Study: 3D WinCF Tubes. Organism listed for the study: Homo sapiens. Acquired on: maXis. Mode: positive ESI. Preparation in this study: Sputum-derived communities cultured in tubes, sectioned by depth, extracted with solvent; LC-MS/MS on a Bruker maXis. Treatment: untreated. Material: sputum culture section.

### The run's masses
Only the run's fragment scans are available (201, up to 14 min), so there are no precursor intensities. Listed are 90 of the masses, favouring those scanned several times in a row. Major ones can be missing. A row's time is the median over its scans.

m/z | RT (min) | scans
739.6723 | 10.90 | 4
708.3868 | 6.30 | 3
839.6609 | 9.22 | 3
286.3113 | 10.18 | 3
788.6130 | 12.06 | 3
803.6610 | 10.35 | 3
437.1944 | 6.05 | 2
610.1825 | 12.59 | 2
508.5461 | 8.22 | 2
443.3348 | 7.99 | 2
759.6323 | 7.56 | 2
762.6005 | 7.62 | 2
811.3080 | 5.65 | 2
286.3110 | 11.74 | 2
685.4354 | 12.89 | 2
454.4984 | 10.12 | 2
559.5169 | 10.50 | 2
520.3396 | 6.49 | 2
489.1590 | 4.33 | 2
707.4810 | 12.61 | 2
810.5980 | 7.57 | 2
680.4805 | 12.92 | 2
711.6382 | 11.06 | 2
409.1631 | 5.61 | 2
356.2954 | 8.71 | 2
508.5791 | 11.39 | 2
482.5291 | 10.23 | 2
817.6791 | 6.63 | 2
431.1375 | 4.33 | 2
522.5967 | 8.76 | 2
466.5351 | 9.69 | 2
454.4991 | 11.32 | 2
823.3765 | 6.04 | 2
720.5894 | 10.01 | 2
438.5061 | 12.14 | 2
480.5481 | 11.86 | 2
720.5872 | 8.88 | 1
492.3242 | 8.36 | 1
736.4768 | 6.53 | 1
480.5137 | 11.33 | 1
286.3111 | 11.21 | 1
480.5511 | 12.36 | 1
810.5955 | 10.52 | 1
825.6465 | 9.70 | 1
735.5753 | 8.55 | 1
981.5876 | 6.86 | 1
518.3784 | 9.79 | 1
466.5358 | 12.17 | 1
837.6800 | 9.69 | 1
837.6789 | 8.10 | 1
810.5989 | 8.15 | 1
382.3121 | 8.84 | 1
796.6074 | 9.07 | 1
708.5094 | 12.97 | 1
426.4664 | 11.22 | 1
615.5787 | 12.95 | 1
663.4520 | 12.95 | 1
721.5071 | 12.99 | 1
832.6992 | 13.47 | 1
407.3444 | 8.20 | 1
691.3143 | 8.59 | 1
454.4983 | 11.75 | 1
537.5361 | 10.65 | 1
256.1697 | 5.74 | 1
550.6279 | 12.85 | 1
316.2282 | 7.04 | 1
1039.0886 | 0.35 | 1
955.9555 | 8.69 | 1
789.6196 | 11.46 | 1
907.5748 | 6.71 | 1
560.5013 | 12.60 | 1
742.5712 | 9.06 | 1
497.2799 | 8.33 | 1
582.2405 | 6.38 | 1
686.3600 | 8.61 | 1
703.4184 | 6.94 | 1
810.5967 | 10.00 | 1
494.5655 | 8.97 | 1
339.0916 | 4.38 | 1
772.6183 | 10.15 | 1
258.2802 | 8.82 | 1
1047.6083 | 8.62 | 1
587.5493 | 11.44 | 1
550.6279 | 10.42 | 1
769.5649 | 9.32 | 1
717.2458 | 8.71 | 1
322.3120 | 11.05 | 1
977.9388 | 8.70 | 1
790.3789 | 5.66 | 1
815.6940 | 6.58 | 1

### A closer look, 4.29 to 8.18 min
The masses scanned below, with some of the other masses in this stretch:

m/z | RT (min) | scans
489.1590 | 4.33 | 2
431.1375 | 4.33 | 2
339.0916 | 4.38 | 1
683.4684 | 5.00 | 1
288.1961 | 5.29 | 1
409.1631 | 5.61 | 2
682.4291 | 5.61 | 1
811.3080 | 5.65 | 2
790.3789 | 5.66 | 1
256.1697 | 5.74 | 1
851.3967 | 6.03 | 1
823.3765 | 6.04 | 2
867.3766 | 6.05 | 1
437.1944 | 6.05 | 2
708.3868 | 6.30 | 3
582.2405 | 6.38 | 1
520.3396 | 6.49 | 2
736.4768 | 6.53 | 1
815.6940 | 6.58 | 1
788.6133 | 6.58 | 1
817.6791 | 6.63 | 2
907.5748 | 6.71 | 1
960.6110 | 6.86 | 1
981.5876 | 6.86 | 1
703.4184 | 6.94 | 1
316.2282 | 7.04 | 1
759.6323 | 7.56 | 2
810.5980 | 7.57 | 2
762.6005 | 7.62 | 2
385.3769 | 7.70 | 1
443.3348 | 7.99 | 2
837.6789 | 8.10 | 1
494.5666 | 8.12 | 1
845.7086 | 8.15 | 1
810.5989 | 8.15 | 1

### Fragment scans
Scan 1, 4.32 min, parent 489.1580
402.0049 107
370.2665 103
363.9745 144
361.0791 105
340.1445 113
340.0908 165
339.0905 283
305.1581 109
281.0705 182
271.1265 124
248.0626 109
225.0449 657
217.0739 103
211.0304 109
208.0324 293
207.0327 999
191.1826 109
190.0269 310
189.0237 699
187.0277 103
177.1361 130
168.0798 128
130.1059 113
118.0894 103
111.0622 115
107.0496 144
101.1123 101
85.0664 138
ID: Reads as siloxane background ion. This scan alone may not settle the call.

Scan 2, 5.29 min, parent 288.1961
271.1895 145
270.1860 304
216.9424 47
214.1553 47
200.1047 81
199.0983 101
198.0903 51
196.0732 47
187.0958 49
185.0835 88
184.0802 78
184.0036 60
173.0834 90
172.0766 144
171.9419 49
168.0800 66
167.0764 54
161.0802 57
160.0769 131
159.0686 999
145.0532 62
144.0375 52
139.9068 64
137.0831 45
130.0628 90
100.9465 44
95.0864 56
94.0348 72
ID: Losses from the precursor: H2O to 270.1860. Best ion formula, uncertain: C18H26NO2+. This scan alone may not settle the call.

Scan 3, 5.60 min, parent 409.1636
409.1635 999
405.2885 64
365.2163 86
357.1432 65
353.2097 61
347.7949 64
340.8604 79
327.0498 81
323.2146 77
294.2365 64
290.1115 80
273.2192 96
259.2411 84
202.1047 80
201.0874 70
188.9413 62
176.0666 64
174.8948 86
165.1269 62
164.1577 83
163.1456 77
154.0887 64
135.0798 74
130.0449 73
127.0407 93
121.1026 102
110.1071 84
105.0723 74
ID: Best ion formula, uncertain: C22H26NaO6+. This scan alone may not settle the call.

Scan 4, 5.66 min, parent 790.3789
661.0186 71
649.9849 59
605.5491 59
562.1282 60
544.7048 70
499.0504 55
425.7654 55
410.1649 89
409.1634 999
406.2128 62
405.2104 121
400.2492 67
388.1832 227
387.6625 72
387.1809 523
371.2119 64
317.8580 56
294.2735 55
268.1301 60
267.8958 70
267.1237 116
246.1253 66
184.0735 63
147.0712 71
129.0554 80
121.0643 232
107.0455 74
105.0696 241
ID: Best ion formula, uncertain: C44H56NO12+. This ion alone may not settle the call.

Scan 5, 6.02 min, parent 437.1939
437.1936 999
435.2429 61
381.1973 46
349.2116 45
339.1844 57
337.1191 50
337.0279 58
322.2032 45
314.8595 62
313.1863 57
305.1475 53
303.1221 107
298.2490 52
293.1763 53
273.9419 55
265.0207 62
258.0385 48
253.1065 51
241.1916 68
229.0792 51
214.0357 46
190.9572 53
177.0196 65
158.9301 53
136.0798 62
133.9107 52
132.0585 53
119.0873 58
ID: Best ion formula, uncertain: C24H30NaO6+. This scan alone may not settle the call.

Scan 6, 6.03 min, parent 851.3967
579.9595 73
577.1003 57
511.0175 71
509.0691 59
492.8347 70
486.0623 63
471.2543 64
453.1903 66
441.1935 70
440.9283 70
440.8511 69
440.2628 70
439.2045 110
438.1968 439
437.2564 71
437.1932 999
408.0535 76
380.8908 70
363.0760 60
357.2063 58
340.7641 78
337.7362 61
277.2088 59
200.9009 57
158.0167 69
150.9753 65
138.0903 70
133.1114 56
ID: Best ion formula, uncertain: C48H60NaO12+. This scan alone may not settle the call.

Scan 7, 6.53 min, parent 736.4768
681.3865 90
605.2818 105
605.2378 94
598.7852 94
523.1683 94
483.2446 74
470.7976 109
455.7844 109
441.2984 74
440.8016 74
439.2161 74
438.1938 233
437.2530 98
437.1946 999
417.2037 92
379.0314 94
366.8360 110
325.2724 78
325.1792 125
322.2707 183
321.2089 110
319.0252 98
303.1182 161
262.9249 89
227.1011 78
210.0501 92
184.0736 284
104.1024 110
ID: Candidate ion formulas, none certain: C44H66NO8+, score 0.09.

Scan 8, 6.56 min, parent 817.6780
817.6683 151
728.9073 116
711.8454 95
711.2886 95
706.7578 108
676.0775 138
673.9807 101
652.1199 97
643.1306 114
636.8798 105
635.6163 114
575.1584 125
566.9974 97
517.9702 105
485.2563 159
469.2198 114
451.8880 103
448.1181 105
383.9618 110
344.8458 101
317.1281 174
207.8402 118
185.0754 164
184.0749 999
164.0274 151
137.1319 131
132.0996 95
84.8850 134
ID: A weak lead: PC O-38:2, C46H90NO7P, [M+NH4]+.

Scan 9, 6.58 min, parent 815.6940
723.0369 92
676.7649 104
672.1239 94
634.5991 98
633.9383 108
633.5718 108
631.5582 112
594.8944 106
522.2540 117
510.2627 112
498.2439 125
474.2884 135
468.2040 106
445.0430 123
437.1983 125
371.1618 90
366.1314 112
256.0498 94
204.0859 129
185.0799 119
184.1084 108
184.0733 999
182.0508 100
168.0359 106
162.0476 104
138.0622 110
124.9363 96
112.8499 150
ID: Best ion formula, uncertain: C47H96N2O6P+. This scan alone may not settle the call.

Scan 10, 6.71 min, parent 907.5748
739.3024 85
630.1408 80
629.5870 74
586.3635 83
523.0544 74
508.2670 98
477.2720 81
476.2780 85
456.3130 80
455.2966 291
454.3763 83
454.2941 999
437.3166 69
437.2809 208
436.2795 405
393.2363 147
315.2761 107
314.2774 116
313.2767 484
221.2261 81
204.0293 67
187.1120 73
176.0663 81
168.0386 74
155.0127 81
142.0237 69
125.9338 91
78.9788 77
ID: Best ion formula, uncertain: C42H89N2O14P2+. This scan alone may not settle the call.

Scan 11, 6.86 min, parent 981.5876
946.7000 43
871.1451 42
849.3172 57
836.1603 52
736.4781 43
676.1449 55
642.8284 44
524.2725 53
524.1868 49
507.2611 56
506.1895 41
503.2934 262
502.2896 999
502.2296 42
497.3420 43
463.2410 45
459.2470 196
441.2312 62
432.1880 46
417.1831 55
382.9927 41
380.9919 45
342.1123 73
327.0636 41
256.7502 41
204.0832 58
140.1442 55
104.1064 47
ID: Likely the lipid LPE 18:1 (C23H46NO7P, [2M+Na]+). This ion alone may not settle the call.

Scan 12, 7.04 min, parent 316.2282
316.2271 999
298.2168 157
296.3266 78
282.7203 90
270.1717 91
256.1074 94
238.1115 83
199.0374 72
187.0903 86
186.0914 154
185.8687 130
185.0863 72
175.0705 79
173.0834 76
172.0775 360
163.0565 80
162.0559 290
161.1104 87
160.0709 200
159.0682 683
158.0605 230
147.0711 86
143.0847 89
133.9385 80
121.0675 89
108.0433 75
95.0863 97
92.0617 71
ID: Losses from the precursor: H2O to 298.2168. Best ion formula, uncertain: C20H30NO2+.

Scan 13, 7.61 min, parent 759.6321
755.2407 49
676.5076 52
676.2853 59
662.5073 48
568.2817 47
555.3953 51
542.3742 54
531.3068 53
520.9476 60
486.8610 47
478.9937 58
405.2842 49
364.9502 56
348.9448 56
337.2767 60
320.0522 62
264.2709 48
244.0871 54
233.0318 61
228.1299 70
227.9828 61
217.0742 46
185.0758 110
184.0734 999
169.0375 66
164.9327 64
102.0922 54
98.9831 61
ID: A weak lead: SM 38:1;O2, C43H87N2O6P, [M+H]+.

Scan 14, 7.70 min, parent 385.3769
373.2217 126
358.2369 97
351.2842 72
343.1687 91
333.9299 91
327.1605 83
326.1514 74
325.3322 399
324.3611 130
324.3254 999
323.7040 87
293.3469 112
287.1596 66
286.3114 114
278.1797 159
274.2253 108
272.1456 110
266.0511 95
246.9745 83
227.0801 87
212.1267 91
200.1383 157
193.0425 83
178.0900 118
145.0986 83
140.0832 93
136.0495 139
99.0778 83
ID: Best ion formula, uncertain: C23H49N2O2+. This scan alone may not settle the call.
Candidates for C23H48N2O2 [M+H]+, with the chance of each:
  N,N-dimethyl-3-(octadecanoylamino)propan-1-amine oxide, CCCCCCCCCCCCCCCCCC(=O)NCCC[N+](C)(C)[O-]: 0.31
  none of these: 0.69

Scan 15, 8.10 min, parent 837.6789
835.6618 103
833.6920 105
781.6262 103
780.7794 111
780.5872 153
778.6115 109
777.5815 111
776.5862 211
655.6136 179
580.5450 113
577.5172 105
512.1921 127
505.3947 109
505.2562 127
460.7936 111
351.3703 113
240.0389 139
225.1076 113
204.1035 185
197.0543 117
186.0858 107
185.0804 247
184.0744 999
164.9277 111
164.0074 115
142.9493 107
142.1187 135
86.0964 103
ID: Best ion formula, uncertain: C47H95N2NaO6P+. This ion alone may not settle the call.

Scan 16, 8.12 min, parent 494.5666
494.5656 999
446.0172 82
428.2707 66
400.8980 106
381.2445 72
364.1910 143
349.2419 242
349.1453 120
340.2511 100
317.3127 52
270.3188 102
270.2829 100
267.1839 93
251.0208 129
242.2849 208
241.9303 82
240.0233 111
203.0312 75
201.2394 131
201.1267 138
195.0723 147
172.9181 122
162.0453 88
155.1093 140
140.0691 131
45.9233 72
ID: Best ion formula, uncertain: C34H72N+. Some main peaks are unassigned, so the spectrum may be mixed.

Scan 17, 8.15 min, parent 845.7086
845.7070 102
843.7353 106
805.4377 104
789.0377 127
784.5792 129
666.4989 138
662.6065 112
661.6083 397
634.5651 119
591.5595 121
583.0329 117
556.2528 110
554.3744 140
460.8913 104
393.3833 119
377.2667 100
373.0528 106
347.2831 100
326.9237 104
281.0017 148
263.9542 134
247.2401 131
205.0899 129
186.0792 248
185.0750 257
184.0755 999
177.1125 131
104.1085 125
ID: Likely the lipid PC O-40:2 (C48H94NO7P, [M+NH4]+).

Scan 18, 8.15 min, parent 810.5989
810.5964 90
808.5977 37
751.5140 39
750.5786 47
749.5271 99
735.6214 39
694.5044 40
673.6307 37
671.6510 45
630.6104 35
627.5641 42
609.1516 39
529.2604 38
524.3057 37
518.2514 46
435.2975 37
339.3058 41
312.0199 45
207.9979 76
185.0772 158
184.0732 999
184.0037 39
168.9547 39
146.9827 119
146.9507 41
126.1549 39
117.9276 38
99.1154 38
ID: Ion C46H85NO8P+, likely [M+H]+ of C46H84NO8P; structure open. Likely class: Glycerophospholipids.

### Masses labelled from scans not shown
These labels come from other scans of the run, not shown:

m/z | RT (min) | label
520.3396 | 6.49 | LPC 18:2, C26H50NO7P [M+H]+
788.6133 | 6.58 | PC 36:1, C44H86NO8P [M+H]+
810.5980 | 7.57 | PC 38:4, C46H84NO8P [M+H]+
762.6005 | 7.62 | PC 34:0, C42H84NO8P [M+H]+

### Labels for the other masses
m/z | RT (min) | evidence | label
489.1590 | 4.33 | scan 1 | probably a siloxane background ion
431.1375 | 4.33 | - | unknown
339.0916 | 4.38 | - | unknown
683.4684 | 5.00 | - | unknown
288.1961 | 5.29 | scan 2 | tentatively C18H26NO2+
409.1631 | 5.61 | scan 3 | tentatively C22H26NaO6+
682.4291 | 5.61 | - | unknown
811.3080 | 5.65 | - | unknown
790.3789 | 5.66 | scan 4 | tentatively C44H56NO12+
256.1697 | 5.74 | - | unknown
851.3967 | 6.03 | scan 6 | tentatively C48H60NaO12+
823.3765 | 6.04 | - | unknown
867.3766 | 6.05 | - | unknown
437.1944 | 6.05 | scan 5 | tentatively C24H30NaO6+
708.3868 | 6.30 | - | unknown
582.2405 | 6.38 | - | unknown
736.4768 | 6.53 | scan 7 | unknown
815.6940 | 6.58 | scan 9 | tentatively C47H96N2O6P+
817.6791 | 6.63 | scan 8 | tentatively PC O-38:2, C46H90NO7P [M+NH4]+
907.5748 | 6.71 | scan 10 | tentatively C42H89N2O14P2+
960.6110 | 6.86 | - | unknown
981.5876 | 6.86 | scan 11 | likely LPE 18:1, C23H46NO7P [2M+Na]+
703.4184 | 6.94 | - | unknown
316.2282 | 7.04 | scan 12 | tentatively C20H30NO2+
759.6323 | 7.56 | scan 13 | tentatively SM 38:1;O2, C43H87N2O6P [M+H]+
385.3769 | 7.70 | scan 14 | tentatively C23H49N2O2+
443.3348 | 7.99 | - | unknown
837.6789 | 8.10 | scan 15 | tentatively C47H95N2NaO6P+
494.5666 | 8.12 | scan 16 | tentatively C34H72N+ (the spectrum may be mixed)
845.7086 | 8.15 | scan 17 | likely PC O-40:2, C48H94NO7P [M+NH4]+
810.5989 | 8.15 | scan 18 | probably C46H84NO8P [M+H]+